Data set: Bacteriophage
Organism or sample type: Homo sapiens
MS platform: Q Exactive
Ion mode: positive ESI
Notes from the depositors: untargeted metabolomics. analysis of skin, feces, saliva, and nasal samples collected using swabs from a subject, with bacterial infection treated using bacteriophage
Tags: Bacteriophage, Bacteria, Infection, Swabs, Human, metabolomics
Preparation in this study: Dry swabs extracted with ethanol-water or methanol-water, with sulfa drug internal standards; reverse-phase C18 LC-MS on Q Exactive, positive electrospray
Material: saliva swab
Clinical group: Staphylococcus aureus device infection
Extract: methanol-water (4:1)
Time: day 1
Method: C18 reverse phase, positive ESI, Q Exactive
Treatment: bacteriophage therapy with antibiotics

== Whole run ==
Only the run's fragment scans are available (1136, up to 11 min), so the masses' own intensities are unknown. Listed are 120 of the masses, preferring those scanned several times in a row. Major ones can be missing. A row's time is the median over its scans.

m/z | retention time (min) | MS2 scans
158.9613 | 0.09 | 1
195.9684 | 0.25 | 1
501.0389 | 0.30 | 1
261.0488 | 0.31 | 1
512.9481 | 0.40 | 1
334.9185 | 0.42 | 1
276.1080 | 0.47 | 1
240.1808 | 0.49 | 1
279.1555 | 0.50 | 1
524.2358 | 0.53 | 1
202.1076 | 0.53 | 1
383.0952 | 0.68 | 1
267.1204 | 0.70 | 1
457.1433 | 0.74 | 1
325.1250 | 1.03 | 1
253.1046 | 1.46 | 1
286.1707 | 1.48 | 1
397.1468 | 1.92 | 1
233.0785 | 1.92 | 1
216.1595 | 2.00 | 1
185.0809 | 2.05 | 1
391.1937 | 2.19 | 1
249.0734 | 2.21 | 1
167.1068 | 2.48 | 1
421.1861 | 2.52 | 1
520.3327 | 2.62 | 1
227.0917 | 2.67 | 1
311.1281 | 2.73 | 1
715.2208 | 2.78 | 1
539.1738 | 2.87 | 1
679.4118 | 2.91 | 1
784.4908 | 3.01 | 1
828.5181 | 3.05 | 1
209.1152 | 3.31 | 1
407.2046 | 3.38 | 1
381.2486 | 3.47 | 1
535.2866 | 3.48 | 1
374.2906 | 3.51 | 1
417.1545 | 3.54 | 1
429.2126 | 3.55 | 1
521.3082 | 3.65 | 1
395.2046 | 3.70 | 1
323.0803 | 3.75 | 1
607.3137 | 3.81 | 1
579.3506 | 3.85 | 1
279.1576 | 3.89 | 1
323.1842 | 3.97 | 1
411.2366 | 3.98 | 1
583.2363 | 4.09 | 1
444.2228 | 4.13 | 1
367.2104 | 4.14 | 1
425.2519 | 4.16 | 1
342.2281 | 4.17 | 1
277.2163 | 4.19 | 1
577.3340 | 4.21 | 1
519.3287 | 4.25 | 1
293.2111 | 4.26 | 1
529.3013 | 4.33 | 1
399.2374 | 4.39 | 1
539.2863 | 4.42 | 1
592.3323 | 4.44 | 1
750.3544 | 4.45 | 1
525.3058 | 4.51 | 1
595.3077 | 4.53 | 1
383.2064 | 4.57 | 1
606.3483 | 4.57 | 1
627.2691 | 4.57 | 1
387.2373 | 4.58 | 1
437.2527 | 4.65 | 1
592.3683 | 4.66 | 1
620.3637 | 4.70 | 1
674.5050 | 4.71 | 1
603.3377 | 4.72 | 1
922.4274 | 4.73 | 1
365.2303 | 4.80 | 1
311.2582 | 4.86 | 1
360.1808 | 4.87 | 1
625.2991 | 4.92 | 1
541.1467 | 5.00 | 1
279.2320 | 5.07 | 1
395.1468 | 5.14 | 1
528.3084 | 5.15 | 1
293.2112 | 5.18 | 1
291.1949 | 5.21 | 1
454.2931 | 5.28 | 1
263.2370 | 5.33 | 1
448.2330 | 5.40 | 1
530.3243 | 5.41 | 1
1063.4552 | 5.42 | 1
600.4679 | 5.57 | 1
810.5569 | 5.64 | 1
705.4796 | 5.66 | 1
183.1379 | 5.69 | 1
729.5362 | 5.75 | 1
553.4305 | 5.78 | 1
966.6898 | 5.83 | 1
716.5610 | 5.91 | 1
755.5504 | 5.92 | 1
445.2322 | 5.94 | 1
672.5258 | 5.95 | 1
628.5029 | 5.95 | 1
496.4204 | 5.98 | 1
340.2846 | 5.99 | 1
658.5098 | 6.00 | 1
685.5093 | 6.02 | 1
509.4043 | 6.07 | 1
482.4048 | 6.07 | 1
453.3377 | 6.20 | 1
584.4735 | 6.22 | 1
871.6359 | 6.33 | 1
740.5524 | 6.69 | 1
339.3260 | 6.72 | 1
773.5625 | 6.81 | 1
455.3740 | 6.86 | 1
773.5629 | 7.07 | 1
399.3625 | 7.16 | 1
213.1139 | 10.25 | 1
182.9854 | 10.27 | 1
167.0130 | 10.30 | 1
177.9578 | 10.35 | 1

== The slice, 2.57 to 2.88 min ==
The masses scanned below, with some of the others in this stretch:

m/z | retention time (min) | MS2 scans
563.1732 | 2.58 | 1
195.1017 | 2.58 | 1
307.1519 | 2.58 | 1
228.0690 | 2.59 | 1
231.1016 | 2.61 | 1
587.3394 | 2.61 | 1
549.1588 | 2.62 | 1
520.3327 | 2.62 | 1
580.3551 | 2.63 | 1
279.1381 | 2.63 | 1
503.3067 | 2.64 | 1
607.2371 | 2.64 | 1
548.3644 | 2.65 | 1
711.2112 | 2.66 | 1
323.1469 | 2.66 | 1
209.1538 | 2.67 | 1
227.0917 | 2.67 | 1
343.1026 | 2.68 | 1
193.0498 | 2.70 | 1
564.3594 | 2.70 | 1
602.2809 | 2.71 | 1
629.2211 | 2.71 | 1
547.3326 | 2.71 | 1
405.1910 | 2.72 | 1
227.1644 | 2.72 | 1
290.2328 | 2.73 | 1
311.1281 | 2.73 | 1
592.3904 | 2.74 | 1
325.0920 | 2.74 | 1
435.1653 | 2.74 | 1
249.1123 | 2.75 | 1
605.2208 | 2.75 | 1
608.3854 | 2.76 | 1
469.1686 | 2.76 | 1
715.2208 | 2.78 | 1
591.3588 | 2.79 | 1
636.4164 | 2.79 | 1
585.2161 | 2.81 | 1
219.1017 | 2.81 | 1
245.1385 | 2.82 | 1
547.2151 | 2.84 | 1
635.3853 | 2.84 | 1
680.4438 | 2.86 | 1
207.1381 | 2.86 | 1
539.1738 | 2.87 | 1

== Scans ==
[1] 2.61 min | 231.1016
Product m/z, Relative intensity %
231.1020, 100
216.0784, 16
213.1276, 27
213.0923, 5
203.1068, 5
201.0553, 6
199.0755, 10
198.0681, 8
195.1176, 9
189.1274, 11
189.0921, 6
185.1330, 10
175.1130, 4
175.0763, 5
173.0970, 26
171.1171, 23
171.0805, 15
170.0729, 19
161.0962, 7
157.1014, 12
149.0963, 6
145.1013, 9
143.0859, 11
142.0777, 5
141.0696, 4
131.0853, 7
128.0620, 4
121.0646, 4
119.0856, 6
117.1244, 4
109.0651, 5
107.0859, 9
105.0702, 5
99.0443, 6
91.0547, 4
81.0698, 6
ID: Ion C14H15O3+, likely [M+H]+ of C14H14O3; structure open. Confidence 0.79.
Ranked candidates for C14H14O3 [M+H]+:
  Aucuparin, COc1cc(-c2ccccc2)cc(OC)c1O (0.40)
  other (0.60)
Peak assignments:
  231.1020 = C14H15O3+ (precursor)
  216.0784 = C13H12O3+•
  203.1068 = C13H15O2+ (CO lost)
  201.0553 = C12H9O3+ (C2H6 lost)
  199.0755 = C13H11O2+ (CH4O lost)
  198.0681 = C13H10O2+•
  189.0921 = C12H13O2+ (C2H2O lost)
  175.0763 = C11H11O2+ (C3H4O lost)
  173.0970 = C12H13O+ (C2H2O2 lost)
  171.0805 = C12H11O+ (C2H4O2 lost)
  170.0729 = C12H10O+•
  161.0962 = C11H13O+ (C3H2O2 lost)
  157.1014 = C12H13+ (C2H2O3 lost)
  149.0963 = C10H13O+ (C4H2O2 lost)
  145.1013 = C11H13+ (C3H2O3 lost)
  143.0859 = C11H11+ (C3H4O3 lost)
  142.0777 = C11H10+•
  141.0696 = C11H9+ (C3H6O3 lost)
  131.0853 = C10H11+
  128.0620 = C10H8+•
  121.0646 = C8H9O+
  119.0856 = C9H11+
  109.0651 = C7H9O+
  107.0859 = C8H11+
  105.0702 = C8H9+
  99.0443 = C5H7O2+
  91.0547 = C7H7+
  81.0698 = C6H9+

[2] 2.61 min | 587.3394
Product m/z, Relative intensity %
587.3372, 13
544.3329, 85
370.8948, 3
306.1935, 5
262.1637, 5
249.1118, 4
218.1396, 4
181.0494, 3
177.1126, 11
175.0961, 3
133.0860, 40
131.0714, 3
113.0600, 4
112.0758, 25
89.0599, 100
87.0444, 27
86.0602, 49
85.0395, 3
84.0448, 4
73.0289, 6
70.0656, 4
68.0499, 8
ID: Candidate ion formulas, none certain: C25H51N2O13+, score 0.12. Neutral losses: HNCO to 544.3329. By mass alone: 133.0860 C6H13O3+, 112.0758 C6H10NO+, 89.0599 C4H9O2+, 87.0444 C4H7O2+, 86.0602 C4H8NO+, 73.0289 C3H5O2+, 68.0499 C4H6N+.

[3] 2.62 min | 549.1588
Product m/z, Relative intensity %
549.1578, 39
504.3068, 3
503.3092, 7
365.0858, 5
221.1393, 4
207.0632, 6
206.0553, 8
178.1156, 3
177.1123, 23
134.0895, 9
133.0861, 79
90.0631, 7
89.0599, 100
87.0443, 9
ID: Ion C24H30NaO13+, likely [M+Na]+ of C24H30O13; structure open. Confidence 0.95.
Ranked candidates for C24H30O13 [M+Na]+:
  COc1cc(C(=O)OCC2OC(Oc3c(OC)cc(CO)cc3OC)C(O)C(O)C2O)cc(OC)c1O (in silico) (0.17)
  COc1cc(C(=O)OCC2OC(Oc3cc(OC)c(OC)c(OC)c3)C(O)C(O)C2O)cc(OC)c1O (0.05)
  other (0.78)
Peak assignments:
  549.1578 = C24H30NaO13+ (precursor)
  365.0858 = C15H18NaO9+
  221.1393 = C10H21O5+
  207.0632 = C9H12NaO4+
  177.1123 = C8H17O4+
  133.0861 = C6H13O3+
  89.0599 = C4H9O2+
  87.0443 = C4H7O2+

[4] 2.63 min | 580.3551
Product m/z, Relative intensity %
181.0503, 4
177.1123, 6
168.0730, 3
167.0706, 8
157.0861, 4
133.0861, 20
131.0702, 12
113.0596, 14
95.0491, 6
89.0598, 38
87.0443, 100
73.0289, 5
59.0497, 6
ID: Best ion formula, uncertain: C24H54NO14+. Confidence 0.66.
Ranked candidates for C24H50O14 [M+NH4]+:
  OCCOCCOCCOCCOCCOCCOCCOCCOCCOCCOCCOCCOO (0.20)
  OCCOCCOCCOCCOCCOCCOOCCOCCOCCOCCOCCOCCO (0.04)
  other (0.76)
Peak assignments:
  181.0503 = C9H9O4+
  177.1123 = C8H17O4+
  167.0706 = C9H11O3+
  133.0861 = C6H13O3+
  131.0702 = C6H11O3+
  113.0596 = C6H9O2+
  95.0491 = C6H7O+
  89.0598 = C4H9O2+
  87.0443 = C4H7O2+
  73.0289 = C3H5O2+
  59.0497 = C3H7O+

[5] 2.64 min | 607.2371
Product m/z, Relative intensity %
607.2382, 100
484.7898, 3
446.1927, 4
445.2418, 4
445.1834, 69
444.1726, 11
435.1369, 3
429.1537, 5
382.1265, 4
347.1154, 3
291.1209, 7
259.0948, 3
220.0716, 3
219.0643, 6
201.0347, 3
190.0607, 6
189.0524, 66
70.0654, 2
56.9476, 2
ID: Ion C28H40NaO13+, likely [M+Na]+ of C28H40O13; structure open. Confidence 0.95.
Ranked candidates for C28H40O13 [M+Na]+:
  COc1cc(CC(CO)C(CO)Cc2cc(OC)c(OC3OC(CO)C(O)C(O)C3O)c(OC)c2)cc(OC)c1O (0.45)
  COCC(Cc1cc(OC)c(O)c(OC)c1)C(COC1OC(CO)C(O)C(O)C1O)Cc1cc(O)c(O)c(OC)c1 (0.04)
  COc1cc(CC(CO)C(COC2OC(CO)C(O)C(O)C2O)Cc2cc(OC)c(O)c(OC)c2)cc(OC)c1O (0.03)
  other (0.48)
Peak assignments:
  607.2382 = C28H40NaO13+ (precursor)
  445.1834 = C22H30NaO8+
  429.1537 = C21H26NaO8+
  291.1209 = C14H20NaO5+
  259.0948 = C13H16NaO4+
  189.0524 = C9H10NaO3+

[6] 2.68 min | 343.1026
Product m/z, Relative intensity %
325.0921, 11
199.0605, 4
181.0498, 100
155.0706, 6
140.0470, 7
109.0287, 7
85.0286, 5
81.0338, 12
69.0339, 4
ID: Tentatively COc1cc(C(=O)OCC2OC(O)C(O)C(O)C2O)cc(OC)c1O or a related isomer (C15H20O10, [M+H-H2O]+). Confidence 0.59. Likely class: Tannins.
Peak assignments:
  325.0921 = C15H17O8+ (H2O lost)
  199.0605 = C9H11O5+
  181.0498 = C9H9O4+
  155.0706 = C8H11O3+
  109.0287 = C6H5O2+
  85.0286 = C4H5O2+
  81.0338 = C5H5O+

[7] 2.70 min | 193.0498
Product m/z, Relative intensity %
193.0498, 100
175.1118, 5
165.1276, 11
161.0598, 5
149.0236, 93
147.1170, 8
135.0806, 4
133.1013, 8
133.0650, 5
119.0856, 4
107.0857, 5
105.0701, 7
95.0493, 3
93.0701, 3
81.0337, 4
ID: Best ion formula, uncertain: C10H9O4+. The call may need more than this one scan. Confidence 0.78.
Ranked candidates:
  4-[(2-hydroxyethoxy)carbonyl]benzoic acid, O=C(O)c1ccc(C(=O)OCCO)cc1 as [M+H-H2O]+ (0.10)
  3,6-dioxabicyclo[6.2.2]dodeca-1(10),8,11-triene-2,7-dione, O=C1OCCOC(=O)c2ccc1cc2 as [M+H]+ (0.05)
  other (0.85)
Peak assignments:
  193.0498 = C10H9O4+ (precursor)
  149.0236 = C8H5O3+ (C2H4O lost)
  105.0701 = C8H9+ (C2O4 lost)

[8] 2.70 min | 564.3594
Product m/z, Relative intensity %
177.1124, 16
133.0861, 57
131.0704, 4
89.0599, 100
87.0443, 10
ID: Level 2: dodecaethylene glycol | C24H50O13 | [M+NH4]+ | OCCOCCOCCOCCOCCOCCOCCOCCOCCOCCOCCOCCO Stereochemistry is not determined.
Peak assignments:
  177.1124 = C8H17O4+ (piece *CCOCCOCCOCCO)
  133.0861 = C6H13O3+ (piece *CCOCCOCCO)
  131.0704 = C6H11O3+
  89.0599 = C4H9O2+ (piece *CCOCCO)
  87.0443 = C4H7O2+

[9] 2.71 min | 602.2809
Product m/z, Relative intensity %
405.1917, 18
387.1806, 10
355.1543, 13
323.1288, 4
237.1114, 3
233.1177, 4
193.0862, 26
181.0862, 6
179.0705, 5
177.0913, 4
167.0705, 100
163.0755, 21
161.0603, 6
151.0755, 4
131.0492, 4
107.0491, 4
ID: Comes out with scan 5, and together they fit one molecule, C28H40O13, as [M+Na]+ there and [M+NH4]+ here. Tentatively COc1cc(CC(CO)C(COC2OC(CO)C(O)C(O)C2O)Cc2cc(OC)c(O)c(OC)c2)cc(OC)c1O or a related isomer (C28H40O13, [M+NH4]+). Confidence 0.51.
Ranked candidates for C28H40O13 [M+NH4]+:
  COc1cc(CC(CO)C(COC2OC(CO)C(O)C(O)C2O)Cc2cc(OC)c(O)c(OC)c2)cc(OC)c1O (0.23)
  COCC(Cc1cc(OC)c(O)c(OC)c1)C(COC1OC(CO)C(O)C(O)C1O)Cc1cc(O)c(O)c(OC)c1 (0.04)
  COc1cc(CC(CO)C(CO)Cc2cc(OC)c(OC3OC(CO)C(O)C(O)C3O)c(OC)c2)cc(OC)c1O (0.03)
  other (0.70)
Peak assignments:
  405.1917 = C22H29O7+
  233.1177 = C14H17O3+
  193.0862 = C11H13O3+
  181.0862 = C10H13O3+
  179.0705 = C10H11O3+
  167.0705 = C9H11O3+
  163.0755 = C10H11O2+
  161.0603 = C10H9O2+
  151.0755 = C9H11O2+

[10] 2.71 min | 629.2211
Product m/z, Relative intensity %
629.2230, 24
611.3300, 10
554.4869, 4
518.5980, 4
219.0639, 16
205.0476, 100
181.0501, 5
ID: Elutes with scan 5, and the two masses fit one molecule, C28H40O13, as [M+Na]+ there and [M+2Na-H]+ here. Going by this scan only: Ion C30H38NaO13+, likely [M+Na]+ of C30H38O13; structure open. Confidence 0.75.
Peak assignments:
  629.2230 = C30H38NaO13+ (precursor)
  219.0639 = C10H12NaO4+
  205.0476 = C9H10NaO4+
  181.0501 = C9H9O4+

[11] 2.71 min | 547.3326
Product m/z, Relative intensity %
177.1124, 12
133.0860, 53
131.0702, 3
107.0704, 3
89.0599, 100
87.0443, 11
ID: Elutes with scan 8, and the two masses fit one molecule, C24H50O13, as [M+NH4]+ there and [M+H]+ here. [M+H]+ of C24H50O13; best candidate, uncertain: dodecaethylene glycol, OCCOCCOCCOCCOCCOCCOCCOCCOCCOCCOCCOCCO. Confidence 0.61.
Ranked candidates for C24H50O13 [M+H]+:
  dodecaethylene glycol, OCCOCCOCCOCCOCCOCCOCCOCCOCCOCCOCCOCCO (0.61)
  other (0.39)
Peak assignments:
  177.1124 = C8H17O4+
  133.0860 = C6H13O3+
  89.0599 = C4H9O2+
  87.0443 = C4H7O2+

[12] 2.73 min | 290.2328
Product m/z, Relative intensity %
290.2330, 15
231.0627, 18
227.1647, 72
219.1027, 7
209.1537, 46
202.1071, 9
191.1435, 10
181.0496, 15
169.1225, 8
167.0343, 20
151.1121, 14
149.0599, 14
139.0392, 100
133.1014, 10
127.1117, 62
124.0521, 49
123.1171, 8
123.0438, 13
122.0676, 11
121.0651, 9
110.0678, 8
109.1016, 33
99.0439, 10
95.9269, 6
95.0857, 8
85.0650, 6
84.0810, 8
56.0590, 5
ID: Best ion formula, uncertain: C15H32NO4+. Confidence 0.71.
Peak assignments:
  290.2330 = C15H32NO4+ (precursor)
  227.1647 = C13H23O3+
  209.1537 = C13H21O2+
  191.1435 = C13H19O+
  151.1121 = C10H15O+
  133.1014 = C10H13+
  127.1117 = C8H15O+
  124.0521 = C7H8O2+•
  123.1171 = C9H15+
  123.0438 = C7H7O2+
  121.0651 = C8H9O+
  109.1016 = C8H13+
  99.0439 = C5H7O2+
  95.0857 = C7H11+
  85.0650 = C5H9O+

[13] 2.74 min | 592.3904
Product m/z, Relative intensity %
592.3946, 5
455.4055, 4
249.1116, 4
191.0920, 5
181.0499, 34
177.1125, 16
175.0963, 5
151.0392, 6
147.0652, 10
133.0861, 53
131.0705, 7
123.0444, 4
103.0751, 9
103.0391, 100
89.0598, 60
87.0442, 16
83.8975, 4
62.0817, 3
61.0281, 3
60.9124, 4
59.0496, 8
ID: Ion C26H58NO13+, likely [M+NH4]+ of C26H54O13; structure open. Confidence 0.89.
Peak assignments:
  592.3946 = C26H58NO13+ (precursor)
  191.0920 = C8H15O5+
  181.0499 = C9H9O4+
  177.1125 = C8H17O4+
  175.0963 = C8H15O4+
  151.0392 = C8H7O3+
  147.0652 = C6H11O4+
  133.0861 = C6H13O3+
  131.0705 = C6H11O3+
  103.0751 = C5H11O2+
  103.0391 = C4H7O3+
  89.0598 = C4H9O2+
  87.0442 = C4H7O2+
  59.0496 = C3H7O+

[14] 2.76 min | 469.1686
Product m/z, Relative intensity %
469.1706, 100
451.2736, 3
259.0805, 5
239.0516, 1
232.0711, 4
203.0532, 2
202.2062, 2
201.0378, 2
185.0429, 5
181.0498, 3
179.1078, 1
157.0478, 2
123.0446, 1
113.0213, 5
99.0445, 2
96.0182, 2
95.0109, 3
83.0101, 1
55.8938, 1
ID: Best ion formula, uncertain: C20H30NaO11+. Confidence 0.74.
Peak assignments:
  469.1706 = C20H30NaO11+ (precursor)
  259.0805 = C11H15O7+
  232.0711 = C11H13NaO4+•
  203.0532 = C6H12NaO6+
  201.0378 = C6H10NaO6+
  185.0429 = C6H10NaO5+
  181.0498 = C9H9O4+
  179.1078 = C11H15O2+
  157.0478 = C5H10NaO4+
  123.0446 = C7H7O2+
  113.0213 = C3H6NaO3+
  99.0445 = C5H7O2+
  95.0109 = C3H4NaO2+
  83.0101 = C2H4NaO2+

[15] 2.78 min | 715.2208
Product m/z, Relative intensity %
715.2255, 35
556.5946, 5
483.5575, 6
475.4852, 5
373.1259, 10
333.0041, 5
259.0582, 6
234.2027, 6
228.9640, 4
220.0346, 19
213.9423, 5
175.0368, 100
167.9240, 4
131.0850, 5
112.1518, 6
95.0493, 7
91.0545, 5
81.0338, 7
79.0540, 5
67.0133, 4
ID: Ion C33H40NaO16+, likely [M+Na]+ of C33H40O16; structure open. This ion alone may not settle the call. Confidence 0.81.
Peak assignments:
  715.2255 = C33H40NaO16+ (precursor)
  373.1259 = C18H22NaO7+
  259.0582 = C12H12NaO5+
  220.0346 = C9H9NaO5+•
  175.0368 = C8H8NaO3+
  131.0850 = C10H11+
  95.0493 = C6H7O+
  91.0545 = C7H7+
  81.0338 = C5H5O+
  79.0540 = C6H7+

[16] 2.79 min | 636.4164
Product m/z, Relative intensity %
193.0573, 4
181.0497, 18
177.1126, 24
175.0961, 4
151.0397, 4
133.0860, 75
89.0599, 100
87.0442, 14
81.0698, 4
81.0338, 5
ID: Best ion formula, uncertain: C28H62NO14+. Confidence 0.54.
Ranked candidates for C28H58O14 [M+NH4]+:
  OCCOCCOCCOCCOCCOCCOCCCCOCCOCCOCCOCCOCCOCCO (in silico) (0.14)
  other (0.86)
Peak assignments:
  181.0497 = C9H9O4+
  177.1126 = C8H17O4+
  133.0860 = C6H13O3+
  89.0599 = C4H9O2+
  87.0442 = C4H7O2+
  81.0338 = C5H5O+

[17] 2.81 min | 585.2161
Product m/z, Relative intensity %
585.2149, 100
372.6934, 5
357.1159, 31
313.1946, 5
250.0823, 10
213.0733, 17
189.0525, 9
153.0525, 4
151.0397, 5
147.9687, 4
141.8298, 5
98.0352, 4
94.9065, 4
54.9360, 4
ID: Ion C25H38NaO14+, likely [M+Na]+ of C25H38O14; structure open. Confidence 0.93.
Ranked candidates for C25H38O14 [M+Na]+:
  CCOC(=O)CC(C)(O)CC(=O)OCC1OC(Oc2c(OC)cc(CC(O)CO)cc2OC)C(O)C(O)C1O (in silico) (0.18)
  other (0.82)
Peak assignments:
  585.2149 = C25H38NaO14+ (precursor)
  357.1159 = C14H22NaO9+
  313.1946 = C24H25+
  250.0823 = C11H15NaO5+•
  213.0733 = C8H14NaO5+
  189.0525 = C9H10NaO3+
  153.0525 = C6H10NaO3+
  151.0397 = C8H7O3+

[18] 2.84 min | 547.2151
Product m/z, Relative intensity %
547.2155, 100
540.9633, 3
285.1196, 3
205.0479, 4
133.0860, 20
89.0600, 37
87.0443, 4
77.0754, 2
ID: Best ion formula, uncertain: C26H36NaO11+. This ion alone may not settle the call. Confidence 0.60.
Peak assignments:
  547.2155 = C26H36NaO11+ (precursor)
  205.0479 = C9H10NaO4+
  133.0860 = C6H13O3+
  89.0600 = C4H9O2+
  87.0443 = C4H7O2+

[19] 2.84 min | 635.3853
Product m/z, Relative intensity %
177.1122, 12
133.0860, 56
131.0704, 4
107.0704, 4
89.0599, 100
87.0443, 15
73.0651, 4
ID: Likely HO-PEG14-OH, OCCOCCOCCOCCOCCOCCOCCOCCOCCOCCOCCOCCOCCOCCO (C28H58O15, [M+H]+). Confidence 0.83.
Ranked candidates for C28H58O15 [M+H]+:
  HO-PEG14-OH, OCCOCCOCCOCCOCCOCCOCCOCCOCCOCCOCCOCCOCCOCCO (0.83)
  other (0.17)
Peak assignments:
  177.1122 = C8H17O4+ (piece *CCOCCOCCOCCO)
  133.0860 = C6H13O3+ (piece *CCOCCOCCO)
  89.0599 = C4H9O2+ (piece *CCOCCO)
  87.0443 = C4H7O2+

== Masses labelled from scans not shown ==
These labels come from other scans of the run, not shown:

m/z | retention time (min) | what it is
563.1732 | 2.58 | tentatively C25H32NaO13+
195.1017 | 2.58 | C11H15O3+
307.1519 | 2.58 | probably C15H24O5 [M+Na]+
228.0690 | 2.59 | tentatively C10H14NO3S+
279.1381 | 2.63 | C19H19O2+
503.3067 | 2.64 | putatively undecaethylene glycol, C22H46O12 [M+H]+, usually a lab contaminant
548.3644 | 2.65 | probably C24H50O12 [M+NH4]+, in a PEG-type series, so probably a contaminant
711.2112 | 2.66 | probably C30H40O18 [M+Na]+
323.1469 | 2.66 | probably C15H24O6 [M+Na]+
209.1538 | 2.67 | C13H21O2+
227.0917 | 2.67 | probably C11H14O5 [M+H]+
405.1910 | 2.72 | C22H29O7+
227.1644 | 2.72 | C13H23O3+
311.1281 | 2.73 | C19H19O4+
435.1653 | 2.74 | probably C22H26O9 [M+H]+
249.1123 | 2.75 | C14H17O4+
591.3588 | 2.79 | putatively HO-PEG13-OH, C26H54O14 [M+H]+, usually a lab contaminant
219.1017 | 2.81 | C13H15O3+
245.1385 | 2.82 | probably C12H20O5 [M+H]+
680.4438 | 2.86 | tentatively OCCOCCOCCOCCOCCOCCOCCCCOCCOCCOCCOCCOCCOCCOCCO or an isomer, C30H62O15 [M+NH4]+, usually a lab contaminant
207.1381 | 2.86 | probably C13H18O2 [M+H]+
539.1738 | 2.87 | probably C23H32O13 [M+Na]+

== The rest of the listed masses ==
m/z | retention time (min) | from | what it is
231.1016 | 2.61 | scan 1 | probably C14H14O3 [M+H]+
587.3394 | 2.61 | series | probably a PEG-type polymer or detergent, in a series with steps of C2H4O
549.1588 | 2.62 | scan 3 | probably C24H30O13 [M+Na]+
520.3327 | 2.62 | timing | probably [M+NH4]+ of the molecule that gives 503.3067 (putatively undecaethylene glycol), usually a lab contaminant
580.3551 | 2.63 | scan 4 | tentatively C24H54NO14+
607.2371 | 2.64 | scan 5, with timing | probably [M+Na]+ of the molecule that gives 602.2809 (C28H40O13)
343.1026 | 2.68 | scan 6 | tentatively COc1cc(C(=O)OCC2OC(O)C(O)C(O)C2O)cc(OC)c1O or an isomer, C15H20O10 [M+H-H2O]+
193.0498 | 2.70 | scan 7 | tentatively C10H9O4+
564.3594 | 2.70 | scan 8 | putatively dodecaethylene glycol, C24H50O13 [M+NH4]+, usually a lab contaminant
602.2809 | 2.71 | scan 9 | tentatively COc1cc(CC(CO)C(COC2OC(CO)C(O)C(O)C2O)Cc2cc(OC)c(O)c(OC)c2)cc(OC)c1O or an isomer, C28H40O13 [M+NH4]+
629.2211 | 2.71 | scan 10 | probably C30H38O13 [M+Na]+
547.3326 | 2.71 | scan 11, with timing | probably [M+H]+ of the molecule that gives 564.3594 (putatively dodecaethylene glycol), usually a lab contaminant
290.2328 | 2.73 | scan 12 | tentatively C15H32NO4+
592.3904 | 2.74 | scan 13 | probably C26H54O13 [M+NH4]+, in a PEG-type series, so probably a contaminant
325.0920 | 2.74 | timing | probably [M+H-2H2O]+ of the molecule that gives 343.1026 (tentatively COc1cc(C(=O)OCC2OC(O)C(O)C(O)C2O)cc(OC)c1O or an isomer)
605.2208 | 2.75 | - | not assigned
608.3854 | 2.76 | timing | probably [M+NH4]+ of the molecule that gives 591.3588 (putatively HO-PEG13-OH), usually a lab contaminant
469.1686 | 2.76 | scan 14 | tentatively C20H30NaO11+
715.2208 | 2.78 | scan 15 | probably C33H40O16 [M+Na]+
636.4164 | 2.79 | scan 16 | tentatively C28H62NO14+, in a PEG-type series, so probably a contaminant
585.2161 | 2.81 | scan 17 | probably C25H38O14 [M+Na]+
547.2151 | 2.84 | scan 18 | tentatively C26H36NaO11+
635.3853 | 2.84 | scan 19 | likely HO-PEG14-OH, C28H58O15 [M+H]+, usually a lab contaminant

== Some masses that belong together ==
- At 2.64 min, 2 masses probably come from one molecule, putatively undecaethylene glycol (C22H46O12), usually a lab contaminant: 503.3067 [M+H]+ and 520.3327 [M+NH4]+.
- At 2.68 min, 2 masses probably come from one molecule, tentatively COc1cc(C(=O)OCC2OC(O)C(O)C(O)C2O)cc(OC)c1O or an isomer (C15H20O10): 343.1026 [M+H-H2O]+ and 325.0920 [M+H-2H2O]+.
- At 2.70 min, 2 masses probably come from one molecule, putatively dodecaethylene glycol (C24H50O13), usually a lab contaminant: 564.3594 [M+NH4]+ and 547.3326 [M+H]+.
- At 2.71 min, 2 masses probably come from one molecule, tentatively COc1cc(CC(CO)C(COC2OC(CO)C(O)C(O)C2O)Cc2cc(OC)c(O)c(OC)c2)cc(OC)c1O or an isomer (C28H40O13): 602.2809 [M+NH4]+ and 607.2371 [M+Na]+.
- At 2.79 min, 2 masses probably come from one molecule, putatively HO-PEG13-OH (C26H54O14), usually a lab contaminant: 591.3588 [M+H]+ and 608.3854 [M+NH4]+.